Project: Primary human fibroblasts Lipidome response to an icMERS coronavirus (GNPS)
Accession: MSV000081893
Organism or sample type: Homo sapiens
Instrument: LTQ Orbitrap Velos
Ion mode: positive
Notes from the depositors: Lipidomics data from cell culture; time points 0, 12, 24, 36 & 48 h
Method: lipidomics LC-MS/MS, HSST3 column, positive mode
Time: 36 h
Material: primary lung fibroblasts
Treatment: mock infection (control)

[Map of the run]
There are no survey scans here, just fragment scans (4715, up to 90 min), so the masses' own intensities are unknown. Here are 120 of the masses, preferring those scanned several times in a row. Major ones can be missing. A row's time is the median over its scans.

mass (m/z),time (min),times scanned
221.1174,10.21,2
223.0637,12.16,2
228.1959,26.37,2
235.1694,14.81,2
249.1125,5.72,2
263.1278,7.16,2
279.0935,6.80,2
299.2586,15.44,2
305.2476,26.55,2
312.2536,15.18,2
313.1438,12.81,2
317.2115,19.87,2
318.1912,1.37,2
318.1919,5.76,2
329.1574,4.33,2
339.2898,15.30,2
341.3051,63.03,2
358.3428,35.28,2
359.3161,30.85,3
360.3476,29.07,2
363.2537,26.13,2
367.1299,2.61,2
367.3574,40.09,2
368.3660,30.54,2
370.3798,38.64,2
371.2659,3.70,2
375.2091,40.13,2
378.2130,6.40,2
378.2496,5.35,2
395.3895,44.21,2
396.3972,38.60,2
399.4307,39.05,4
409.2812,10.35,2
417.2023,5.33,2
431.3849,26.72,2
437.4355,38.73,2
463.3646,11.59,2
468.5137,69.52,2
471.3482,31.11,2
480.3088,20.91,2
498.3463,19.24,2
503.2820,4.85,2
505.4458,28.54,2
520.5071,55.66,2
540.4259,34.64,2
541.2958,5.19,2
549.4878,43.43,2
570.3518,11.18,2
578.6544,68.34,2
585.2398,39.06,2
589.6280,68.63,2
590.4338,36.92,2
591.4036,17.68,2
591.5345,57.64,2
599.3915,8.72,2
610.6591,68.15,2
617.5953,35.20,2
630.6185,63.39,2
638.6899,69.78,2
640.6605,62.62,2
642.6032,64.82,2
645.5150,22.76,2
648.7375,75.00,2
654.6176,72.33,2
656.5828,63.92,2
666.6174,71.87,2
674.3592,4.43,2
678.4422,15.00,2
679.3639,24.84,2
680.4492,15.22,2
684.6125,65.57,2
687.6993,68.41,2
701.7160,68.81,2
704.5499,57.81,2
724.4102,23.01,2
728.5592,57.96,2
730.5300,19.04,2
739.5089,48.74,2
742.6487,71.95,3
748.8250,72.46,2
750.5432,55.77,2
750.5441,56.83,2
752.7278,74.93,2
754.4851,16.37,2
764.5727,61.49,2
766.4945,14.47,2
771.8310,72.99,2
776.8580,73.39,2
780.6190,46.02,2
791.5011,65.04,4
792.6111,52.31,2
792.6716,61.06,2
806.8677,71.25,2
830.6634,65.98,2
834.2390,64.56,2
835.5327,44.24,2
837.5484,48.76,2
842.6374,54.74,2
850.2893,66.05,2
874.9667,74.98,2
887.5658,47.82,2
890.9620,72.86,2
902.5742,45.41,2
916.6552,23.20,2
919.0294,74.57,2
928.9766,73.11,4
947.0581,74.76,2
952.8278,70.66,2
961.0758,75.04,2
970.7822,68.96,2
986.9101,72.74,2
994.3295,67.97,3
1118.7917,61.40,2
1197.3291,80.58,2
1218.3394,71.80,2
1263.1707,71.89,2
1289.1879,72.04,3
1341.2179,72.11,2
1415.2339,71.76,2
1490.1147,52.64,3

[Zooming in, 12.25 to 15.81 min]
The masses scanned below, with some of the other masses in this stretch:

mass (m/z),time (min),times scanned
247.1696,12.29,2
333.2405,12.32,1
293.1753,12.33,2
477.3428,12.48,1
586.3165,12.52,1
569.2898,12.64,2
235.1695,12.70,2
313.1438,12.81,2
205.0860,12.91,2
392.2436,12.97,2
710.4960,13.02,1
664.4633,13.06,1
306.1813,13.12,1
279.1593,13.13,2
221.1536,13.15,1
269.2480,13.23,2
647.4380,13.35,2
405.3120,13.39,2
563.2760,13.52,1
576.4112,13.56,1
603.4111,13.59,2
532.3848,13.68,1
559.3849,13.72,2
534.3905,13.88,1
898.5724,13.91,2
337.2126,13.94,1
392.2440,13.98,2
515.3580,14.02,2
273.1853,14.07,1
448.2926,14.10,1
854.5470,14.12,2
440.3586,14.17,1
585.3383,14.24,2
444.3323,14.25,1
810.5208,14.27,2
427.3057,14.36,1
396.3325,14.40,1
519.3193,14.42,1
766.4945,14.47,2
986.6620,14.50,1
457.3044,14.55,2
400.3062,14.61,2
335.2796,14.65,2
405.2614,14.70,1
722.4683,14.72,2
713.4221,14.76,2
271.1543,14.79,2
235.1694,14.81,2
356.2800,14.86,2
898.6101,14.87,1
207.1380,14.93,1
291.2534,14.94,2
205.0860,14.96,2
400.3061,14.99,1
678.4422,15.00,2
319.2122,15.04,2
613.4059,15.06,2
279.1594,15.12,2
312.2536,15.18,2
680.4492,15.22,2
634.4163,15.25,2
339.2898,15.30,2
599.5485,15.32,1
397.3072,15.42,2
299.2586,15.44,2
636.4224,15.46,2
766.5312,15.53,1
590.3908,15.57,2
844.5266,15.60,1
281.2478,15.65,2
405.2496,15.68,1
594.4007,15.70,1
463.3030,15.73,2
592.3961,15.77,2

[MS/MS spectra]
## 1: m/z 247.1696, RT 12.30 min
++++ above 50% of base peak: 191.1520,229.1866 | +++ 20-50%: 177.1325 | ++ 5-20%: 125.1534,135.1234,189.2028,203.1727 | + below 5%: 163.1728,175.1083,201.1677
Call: The ion is C16H23O2+. This scan alone may not settle the call. Some main peaks are unassigned, so the spectrum may be mixed.

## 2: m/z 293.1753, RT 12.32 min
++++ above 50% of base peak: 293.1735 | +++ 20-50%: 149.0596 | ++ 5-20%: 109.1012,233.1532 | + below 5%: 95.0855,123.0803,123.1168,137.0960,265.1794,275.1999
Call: The ion is C17H25O4+. (p = 1.00).
Peak assignments: 95.0855 = C7H11+; 109.1012 = C8H13+; 123.0803 = C8H11O+; 123.1168 = C9H15+; 137.0960 = C9H13O+; 149.0596 = C9H9O2+; 233.1532 = C15H21O2+; 265.1794 = C16H25O3+; 293.1735 = precursor

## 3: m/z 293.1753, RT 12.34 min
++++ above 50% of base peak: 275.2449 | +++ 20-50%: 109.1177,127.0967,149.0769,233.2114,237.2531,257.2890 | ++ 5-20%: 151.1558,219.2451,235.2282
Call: The ion is C17H25O4+. This scan alone may not settle the call. Some main peaks are unassigned, so the spectrum may be mixed.

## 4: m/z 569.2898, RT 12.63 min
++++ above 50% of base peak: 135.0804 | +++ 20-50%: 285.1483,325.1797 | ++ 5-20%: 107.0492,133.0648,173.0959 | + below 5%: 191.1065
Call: Tentatively CC(C)(c1ccc(O)cc1)c1ccc(OCC(O)COc2ccc(C(C)(C)c3ccc(OCC4CO4)cc3)cc2)cc1 or a related isomer (C36H40O6, [M+H]+). (p = 0.51). Class: Benzene and substituted derivatives.
Peak assignments: 107.0492 = C7H7O+; 133.0648 = C9H9O+; 135.0804 = C9H11O+; 173.0959 = C12H13O+; 285.1483 = C18H21O3+; 325.1797 = C21H25O3+

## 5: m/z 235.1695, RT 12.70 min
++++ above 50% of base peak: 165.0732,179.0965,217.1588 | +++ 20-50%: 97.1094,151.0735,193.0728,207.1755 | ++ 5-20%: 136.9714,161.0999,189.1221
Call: The ion is C15H23O2+. Some main peaks are unassigned, so the spectrum may be mixed.

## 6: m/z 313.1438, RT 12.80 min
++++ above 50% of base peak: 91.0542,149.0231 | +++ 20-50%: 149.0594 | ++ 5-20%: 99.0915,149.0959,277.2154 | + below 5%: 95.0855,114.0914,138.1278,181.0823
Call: Tentatively Benzyl butyl phthalate, CCCCOC(=O)c1ccccc1C(=O)OCc1ccccc1 or a related isomer (C19H20O4, [M+H]+). (p = 0.69). Class: Benzene and substituted derivatives.
Chance of each structure for C19H20O4 [M+H]+: 44% Benzyl butyl phthalate, CCCCOC(=O)c1ccccc1C(=O)OCc1ccccc1; 56% none of these
Peak assignments: 91.0542 = C7H7+; 95.0855 = C7H11+; 149.0231 = C8H5O3+; 149.0594 = C9H9O2+; 149.0959 = C10H13O+

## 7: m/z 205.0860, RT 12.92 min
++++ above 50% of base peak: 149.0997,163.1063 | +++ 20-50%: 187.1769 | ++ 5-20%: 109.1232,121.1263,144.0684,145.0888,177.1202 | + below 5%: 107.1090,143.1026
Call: Ion formula probably C12H13O3+. This scan alone may not settle the call. Some main peaks are unassigned, so the spectrum may be mixed.

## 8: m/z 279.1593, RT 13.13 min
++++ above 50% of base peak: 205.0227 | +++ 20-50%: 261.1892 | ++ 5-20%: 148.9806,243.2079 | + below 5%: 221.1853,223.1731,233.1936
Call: The ion is C16H23O4+. This scan alone may not settle the call. Some main peaks are unassigned, so the spectrum may be mixed.

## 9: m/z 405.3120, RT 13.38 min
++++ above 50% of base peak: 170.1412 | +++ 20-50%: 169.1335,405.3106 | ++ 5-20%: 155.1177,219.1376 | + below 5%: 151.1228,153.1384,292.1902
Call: Formula candidates: C24H41N2O3+ 0.74. If right, neutral C24H40N2O3, [M+H]+. Assuming C24H41N2O3+: assigned ions: 219.1376 C14H19O2+, 169.1335 C9H17N2O+, 155.1177 C8H15N2O+.

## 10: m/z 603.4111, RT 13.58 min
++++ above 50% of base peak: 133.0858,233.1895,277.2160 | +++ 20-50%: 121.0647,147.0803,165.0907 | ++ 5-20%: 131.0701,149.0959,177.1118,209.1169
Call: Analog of Nonoxynol-9 (CCCCCCCCCc1ccc(OCCOCCOCCOCCOCCOCCOCCOCCOCCO)cc1); mass difference -14.0157, -CH2. (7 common, 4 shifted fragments) That gives C32H58O10 ([M+H]+). Suggests one CH2 fewer (demethylated form or lower homolog). The scaffold is a hypothesis.
Peak assignments: 121.0647 = C8H9O+; 133.0858 = C6H13O3+; 147.0803 = C10H11O+; 165.0907 = C10H13O2+; 177.1118 = C8H17O4+; 209.1169 = C12H17O3+; 233.1895 = C16H25O+; 277.2160 = C18H29O2+

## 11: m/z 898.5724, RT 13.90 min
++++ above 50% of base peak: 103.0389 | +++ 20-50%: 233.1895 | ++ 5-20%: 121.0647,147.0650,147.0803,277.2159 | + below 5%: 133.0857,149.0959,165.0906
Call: Ion C44H84NO17+, likely [M+NH4]+ of C44H80O17; structure open. (p = 0.97).
Chance of each structure for C44H80O17 [M+NH4]+: 23% CCCCCCCCc1ccc(OCCOCCOCCOCCOCCOCCOCCOCCOCCOCCOCCOCCOCCOCCOCC(=O)O)cc1; 9% CC(C)(C)CC(C)(C)c1ccc(OCCOCCOCCOCCOCCOCCOCCOCCOCCOCCOCCOCCOCCOCCOCC(=O)O)cc1 (in silico); 68% none of these
Peak assignments: 103.0389 = C4H7O3+; 121.0647 = C8H9O+; 133.0857 = C6H13O3+; 147.0650 = C6H11O4+; 147.0803 = C10H11O+; 165.0906 = C10H13O2+; 233.1895 = C16H25O+; 277.2159 = C18H29O2+

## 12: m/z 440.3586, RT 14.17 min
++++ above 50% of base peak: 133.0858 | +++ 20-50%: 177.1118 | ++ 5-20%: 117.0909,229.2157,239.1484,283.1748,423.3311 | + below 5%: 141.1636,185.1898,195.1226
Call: Tentatively CCCCCCCCCCOCCOCCOCCOCCOCCOCCO or a related isomer (C22H46O7, [M+NH4]+). (p = 0.52). Class: Organooxygen compounds.
Chance of each structure for C22H46O7 [M+NH4]+: 40% CCCCCCCCCCOCCOCCOCCOCCOCCOCCO; 5% CC(C)CCCCCCCOCCOCCOCCOCCOCCOCCO; 55% none of these
Peak assignments: 117.0909 = C6H13O2+; 133.0858 = C6H13O3+; 141.1636 = C10H21+; 177.1118 = C8H17O4+; 195.1226 = C8H19O5+; 229.2157 = C14H29O2+; 239.1484 = C10H23O6+; 283.1748 = C12H27O7+; 423.3311 = C22H47O7+

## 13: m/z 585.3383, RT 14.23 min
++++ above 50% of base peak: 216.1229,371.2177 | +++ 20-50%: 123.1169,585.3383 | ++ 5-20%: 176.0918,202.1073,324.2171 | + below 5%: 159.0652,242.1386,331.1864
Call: Formula candidates: C29H49N2O10+ 0.09. Fragments with one fitting formula: 123.1169 C9H15+.

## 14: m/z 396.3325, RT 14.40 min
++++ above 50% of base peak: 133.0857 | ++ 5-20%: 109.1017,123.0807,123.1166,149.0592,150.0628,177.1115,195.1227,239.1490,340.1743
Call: Ion C20H46NO6+, likely [M+NH4]+ of C20H42O6; structure open. This scan alone may not settle the call. (p = 0.91).
Chance of each structure for C20H42O6 [M+NH4]+: 42% 2-[2-[2-[2-(2-decoxyethoxy)ethoxy]ethoxy]ethoxy]ethanol, CCCCCCCCCCOCCOCCOCCOCCOCCO; 4% CCCCCC(C)CCCOCCOCCOCCOCCOCCO; 4% CCCCCCC(C)CCOCCOCCOCCOCCOCCO; 4% CC(C)CCCCCCCOCCOCCOCCOCCOCCO; 3% CCCCCCCC(C)COCCOCCOCCOCCOCCO; 43% none of these
Peak assignments: 109.1017 = C8H13+; 123.0807 = C8H11O+; 123.1166 = C9H15+; 133.0857 = C6H13O3+; 177.1115 = C8H17O4+; 195.1227 = C8H19O5+; 239.1490 = C10H23O6+

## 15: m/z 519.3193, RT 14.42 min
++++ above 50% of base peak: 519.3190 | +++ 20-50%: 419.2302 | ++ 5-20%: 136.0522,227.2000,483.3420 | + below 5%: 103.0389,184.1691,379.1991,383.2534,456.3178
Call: Precursor loses HCl to 483.3420. Fragments with one fitting formula: 103.0389 C4H7O3+.

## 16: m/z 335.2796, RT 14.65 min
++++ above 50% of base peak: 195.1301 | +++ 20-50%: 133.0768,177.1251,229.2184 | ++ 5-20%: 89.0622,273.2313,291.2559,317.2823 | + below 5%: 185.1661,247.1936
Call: The ion is C18H39O5+. This scan alone may not settle the call. Some main peaks are unassigned, so the spectrum may be mixed.

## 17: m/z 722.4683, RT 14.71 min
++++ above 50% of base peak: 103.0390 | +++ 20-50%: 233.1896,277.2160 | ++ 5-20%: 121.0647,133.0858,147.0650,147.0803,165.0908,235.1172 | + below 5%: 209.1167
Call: Tentatively CCCCCCCCc1ccc(OCCOCCOCCOCCOCCOCCOCCOCCOCCOCCOCC(=O)O)cc1 or a related isomer (C36H64O13, [M+NH4]+). (p = 0.51).
Peak assignments: 103.0390 = C4H7O3+; 121.0647 = C8H9O+; 133.0858 = C6H13O3+; 147.0650 = C6H11O4+; 147.0803 = C10H11O+; 165.0908 = C10H13O2+; 233.1896 = C16H25O+; 235.1172 = C10H19O6+; 277.2160 = C18H29O2+

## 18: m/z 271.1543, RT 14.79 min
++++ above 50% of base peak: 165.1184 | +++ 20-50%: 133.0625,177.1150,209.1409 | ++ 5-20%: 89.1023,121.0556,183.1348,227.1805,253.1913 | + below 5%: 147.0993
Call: The ion is C14H23O5+. This scan alone may not settle the call. Some main peaks are unassigned, so the spectrum may be mixed.

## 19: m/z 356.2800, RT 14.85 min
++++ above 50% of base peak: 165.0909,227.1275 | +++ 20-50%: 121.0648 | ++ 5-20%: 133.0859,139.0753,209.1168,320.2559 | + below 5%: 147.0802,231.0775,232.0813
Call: Tentatively CC(C)(C)CC(C)(C)c1ccc(OCCOCCOCCO)cc1 or a related isomer (C20H34O4, [M+NH4]+). (p = 0.52).
Chance of each structure for C20H34O4 [M+NH4]+: 47% CC(C)(C)CC(C)(C)c1ccc(OCCOCCOCCO)cc1; 6% CCCCCC(C)(C)c1ccc(OCCOCCOCCO)cc1; 47% none of these
Peak assignments: 121.0648 = C8H9O+; 139.0753 = C8H11O2+; 165.0909 = C10H13O2+; 227.1275 = C12H19O4+

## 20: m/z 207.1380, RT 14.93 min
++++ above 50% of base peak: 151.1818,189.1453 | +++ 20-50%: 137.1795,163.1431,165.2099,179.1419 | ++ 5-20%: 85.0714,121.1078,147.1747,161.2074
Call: The ion is C13H19O2+. This scan alone may not settle the call. Some main peaks are unassigned, so the spectrum may be mixed.

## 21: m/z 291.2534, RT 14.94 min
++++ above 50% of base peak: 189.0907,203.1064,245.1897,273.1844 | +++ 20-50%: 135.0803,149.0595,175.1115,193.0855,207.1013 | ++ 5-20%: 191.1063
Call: Unknown.

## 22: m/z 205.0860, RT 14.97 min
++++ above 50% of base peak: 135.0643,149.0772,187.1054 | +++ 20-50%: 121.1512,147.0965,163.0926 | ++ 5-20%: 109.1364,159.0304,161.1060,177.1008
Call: The ion is C12H13O3+. This scan alone may not settle the call. Some main peaks are unassigned, so the spectrum may be mixed.

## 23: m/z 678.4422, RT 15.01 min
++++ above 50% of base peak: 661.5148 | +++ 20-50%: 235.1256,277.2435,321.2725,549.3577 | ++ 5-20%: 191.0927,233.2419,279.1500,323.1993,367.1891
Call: The ion is C34H64NO12+. This scan alone may not settle the call. Some main peaks are unassigned, so the spectrum may be mixed.

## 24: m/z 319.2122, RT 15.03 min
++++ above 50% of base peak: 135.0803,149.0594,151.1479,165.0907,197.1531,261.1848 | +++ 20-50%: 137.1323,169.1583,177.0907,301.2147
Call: Formula candidates: C17H27N4O2+ 0.16. Fragments with one fitting formula: 151.1479 C11H19+, 137.1323 C10H17+.

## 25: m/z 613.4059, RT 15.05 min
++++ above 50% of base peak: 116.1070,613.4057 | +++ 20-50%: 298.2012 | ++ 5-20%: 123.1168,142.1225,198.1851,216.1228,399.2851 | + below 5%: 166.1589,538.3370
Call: Ion C32H57N2O9+, likely [M+H]+ of C32H56N2O9; structure open. (p = 0.76).
Peak assignments: 116.1070 = C6H14NO+; 123.1168 = C9H15+; 142.1225 = C8H16NO+; 198.1851 = C12H24NO+; 216.1228 = C10H18NO4+; 298.2012 = C16H28NO4+; 399.2851 = C21H39N2O5+; 613.4057 = precursor

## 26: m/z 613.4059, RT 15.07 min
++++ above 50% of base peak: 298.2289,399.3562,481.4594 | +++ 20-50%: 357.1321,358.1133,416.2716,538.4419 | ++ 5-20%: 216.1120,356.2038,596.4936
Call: Ion formula probably C32H57N2O9+. This scan alone may not settle the call.

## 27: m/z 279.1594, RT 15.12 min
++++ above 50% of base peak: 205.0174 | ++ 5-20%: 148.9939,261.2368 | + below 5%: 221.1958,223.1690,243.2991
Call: The ion is C16H23O4+. This scan alone may not settle the call. Some main peaks are unassigned, so the spectrum may be mixed.

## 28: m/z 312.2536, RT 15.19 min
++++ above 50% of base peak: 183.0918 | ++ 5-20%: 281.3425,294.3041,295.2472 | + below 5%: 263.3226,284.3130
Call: Ion formula probably C18H34NO3+. This scan alone may not settle the call. Some main peaks are unassigned, so the spectrum may be mixed.

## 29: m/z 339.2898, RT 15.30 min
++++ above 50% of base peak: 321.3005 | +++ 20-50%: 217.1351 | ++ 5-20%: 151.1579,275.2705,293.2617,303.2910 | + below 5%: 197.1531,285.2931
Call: The ion is C21H39O3+. This scan alone may not settle the call. Some main peaks are unassigned, so the spectrum may be mixed.

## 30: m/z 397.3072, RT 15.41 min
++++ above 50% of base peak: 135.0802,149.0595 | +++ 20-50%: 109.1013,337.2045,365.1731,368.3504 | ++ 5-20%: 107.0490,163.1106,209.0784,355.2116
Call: Fragments with one fitting formula: 109.1013 C8H13+.

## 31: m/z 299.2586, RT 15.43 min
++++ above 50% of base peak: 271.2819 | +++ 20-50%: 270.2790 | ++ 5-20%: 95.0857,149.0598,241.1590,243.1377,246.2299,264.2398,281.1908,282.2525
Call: Fragments with one fitting formula: 95.0857 C7H11+.

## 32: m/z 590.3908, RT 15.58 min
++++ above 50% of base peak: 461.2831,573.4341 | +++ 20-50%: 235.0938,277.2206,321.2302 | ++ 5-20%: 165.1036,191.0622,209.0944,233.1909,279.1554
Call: The ion is C30H56NO10+. This scan alone may not settle the call. Some main peaks are unassigned, so the spectrum may be mixed.

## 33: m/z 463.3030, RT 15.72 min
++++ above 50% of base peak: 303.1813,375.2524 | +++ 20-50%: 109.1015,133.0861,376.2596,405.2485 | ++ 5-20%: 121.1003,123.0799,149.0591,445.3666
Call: Fragments with one fitting formula: 133.0861 C6H13O3+, 121.1003 C9H13+, 109.1015 C8H13+.

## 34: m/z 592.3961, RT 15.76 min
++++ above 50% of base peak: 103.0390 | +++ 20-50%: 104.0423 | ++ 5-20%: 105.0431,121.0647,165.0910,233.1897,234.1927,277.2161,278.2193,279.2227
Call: Ion C30H56NO10+, likely [M+NH4]+ of C30H52O10; structure open. The selected precursor is its M+2 isotope peak. (p = 0.78)

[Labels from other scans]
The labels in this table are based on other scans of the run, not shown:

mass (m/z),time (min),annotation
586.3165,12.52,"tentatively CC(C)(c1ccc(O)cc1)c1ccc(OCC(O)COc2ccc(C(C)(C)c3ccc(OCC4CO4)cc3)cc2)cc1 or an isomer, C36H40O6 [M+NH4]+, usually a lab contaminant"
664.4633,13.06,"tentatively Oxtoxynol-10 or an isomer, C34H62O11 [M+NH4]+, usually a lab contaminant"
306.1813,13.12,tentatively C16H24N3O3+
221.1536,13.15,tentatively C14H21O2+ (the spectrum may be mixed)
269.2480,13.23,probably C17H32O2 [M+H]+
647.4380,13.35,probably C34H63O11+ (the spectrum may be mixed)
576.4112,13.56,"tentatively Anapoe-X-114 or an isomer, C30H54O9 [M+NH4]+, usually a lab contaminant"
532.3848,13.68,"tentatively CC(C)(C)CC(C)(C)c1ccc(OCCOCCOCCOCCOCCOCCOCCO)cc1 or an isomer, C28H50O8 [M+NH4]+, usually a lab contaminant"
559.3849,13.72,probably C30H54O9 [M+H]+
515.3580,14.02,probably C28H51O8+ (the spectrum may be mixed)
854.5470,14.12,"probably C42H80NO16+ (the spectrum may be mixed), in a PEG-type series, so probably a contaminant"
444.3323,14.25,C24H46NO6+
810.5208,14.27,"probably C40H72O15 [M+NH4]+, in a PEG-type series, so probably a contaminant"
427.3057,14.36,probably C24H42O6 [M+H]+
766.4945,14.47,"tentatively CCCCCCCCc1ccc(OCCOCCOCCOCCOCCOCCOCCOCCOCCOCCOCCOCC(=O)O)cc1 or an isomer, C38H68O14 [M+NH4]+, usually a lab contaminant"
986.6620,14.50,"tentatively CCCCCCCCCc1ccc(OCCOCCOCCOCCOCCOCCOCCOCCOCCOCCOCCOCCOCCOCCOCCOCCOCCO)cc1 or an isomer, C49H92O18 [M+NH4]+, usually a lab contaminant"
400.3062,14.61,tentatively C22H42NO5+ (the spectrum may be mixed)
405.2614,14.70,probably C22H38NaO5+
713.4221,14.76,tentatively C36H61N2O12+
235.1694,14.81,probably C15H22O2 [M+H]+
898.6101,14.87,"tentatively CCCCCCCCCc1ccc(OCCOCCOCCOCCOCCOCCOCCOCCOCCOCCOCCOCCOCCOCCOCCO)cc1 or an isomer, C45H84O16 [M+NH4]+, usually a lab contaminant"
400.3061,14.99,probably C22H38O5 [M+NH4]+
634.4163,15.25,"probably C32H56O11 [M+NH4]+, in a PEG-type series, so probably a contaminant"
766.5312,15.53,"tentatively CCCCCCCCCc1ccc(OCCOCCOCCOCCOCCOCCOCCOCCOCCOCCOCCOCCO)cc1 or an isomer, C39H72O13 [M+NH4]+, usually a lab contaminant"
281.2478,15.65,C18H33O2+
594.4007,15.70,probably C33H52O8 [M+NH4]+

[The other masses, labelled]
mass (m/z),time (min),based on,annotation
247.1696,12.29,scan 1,probably C16H23O2+ (the spectrum may be mixed)
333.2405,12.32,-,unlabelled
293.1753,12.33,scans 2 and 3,C17H25O4+
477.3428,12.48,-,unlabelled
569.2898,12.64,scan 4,"tentatively CC(C)(c1ccc(O)cc1)c1ccc(OCC(O)COc2ccc(C(C)(C)c3ccc(OCC4CO4)cc3)cc2)cc1 or an isomer, C36H40O6 [M+H]+, usually a lab contaminant"
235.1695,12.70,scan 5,probably C15H23O2+ (the spectrum may be mixed)
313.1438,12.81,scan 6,"tentatively Benzyl butyl phthalate or an isomer, C19H20O4 [M+H]+, usually a lab contaminant"
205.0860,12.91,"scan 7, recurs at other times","tentatively C12H13O3+ (the spectrum may be mixed) (perhaps background, or a peak's tail)"
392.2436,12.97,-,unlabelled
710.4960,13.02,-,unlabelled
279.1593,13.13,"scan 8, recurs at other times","probably C16H23O4+ (the spectrum may be mixed) (perhaps background, or a peak's tail)"
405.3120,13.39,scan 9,unlabelled
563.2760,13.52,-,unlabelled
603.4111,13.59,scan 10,probably C32H58O10 [M+H]+
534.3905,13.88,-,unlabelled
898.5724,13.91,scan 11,"probably C44H80O17 [M+NH4]+, in a PEG-type series, so probably a contaminant"
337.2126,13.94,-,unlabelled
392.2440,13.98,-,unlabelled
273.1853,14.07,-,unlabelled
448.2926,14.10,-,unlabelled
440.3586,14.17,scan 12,"tentatively CCCCCCCCCCOCCOCCOCCOCCOCCOCCO or an isomer, C22H46O7 [M+NH4]+, usually a lab contaminant"
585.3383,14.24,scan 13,unlabelled
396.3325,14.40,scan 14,probably C20H42O6 [M+NH4]+
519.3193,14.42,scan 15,unlabelled
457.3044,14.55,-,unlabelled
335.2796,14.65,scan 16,probably C18H39O5+ (the spectrum may be mixed)
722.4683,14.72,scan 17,"tentatively CCCCCCCCc1ccc(OCCOCCOCCOCCOCCOCCOCCOCCOCCOCCOCC(=O)O)cc1 or an isomer, C36H64O13 [M+NH4]+, usually a lab contaminant"
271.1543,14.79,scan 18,probably C14H23O5+ (the spectrum may be mixed)
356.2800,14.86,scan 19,"tentatively CC(C)(C)CC(C)(C)c1ccc(OCCOCCOCCO)cc1 or an isomer, C20H34O4 [M+NH4]+, usually a lab contaminant"
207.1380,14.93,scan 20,probably C13H19O2+ (the spectrum may be mixed)
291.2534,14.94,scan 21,unlabelled
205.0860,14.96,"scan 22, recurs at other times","probably C12H13O3+ (the spectrum may be mixed) (perhaps background, or a peak's tail)"
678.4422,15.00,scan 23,"probably C34H64NO12+ (the spectrum may be mixed), in a PEG-type series, so probably a contaminant"
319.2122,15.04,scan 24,unlabelled
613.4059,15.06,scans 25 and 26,probably C32H56N2O9 [M+H]+
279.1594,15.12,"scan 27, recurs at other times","probably C16H23O4+ (the spectrum may be mixed) (perhaps background, or a peak's tail)"
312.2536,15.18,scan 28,tentatively C18H34NO3+ (the spectrum may be mixed)
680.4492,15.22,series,"probably a PEG-type polymer or detergent, in a series 44.026 Da apart in neutral mass"
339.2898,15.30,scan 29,probably C21H39O3+ (the spectrum may be mixed)
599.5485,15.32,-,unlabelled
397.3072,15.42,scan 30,unlabelled
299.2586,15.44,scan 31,unlabelled
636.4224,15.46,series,"probably a PEG-type polymer or detergent, in a series 44.026 Da apart in neutral mass"
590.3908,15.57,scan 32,"probably C30H56NO10+ (the spectrum may be mixed), in a PEG-type series, so probably a contaminant"
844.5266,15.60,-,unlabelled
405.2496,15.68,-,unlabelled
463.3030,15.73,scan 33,unlabelled
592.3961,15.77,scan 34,"perhaps an isotope peak of C30H56NO10+, in a PEG-type series, so probably a contaminant"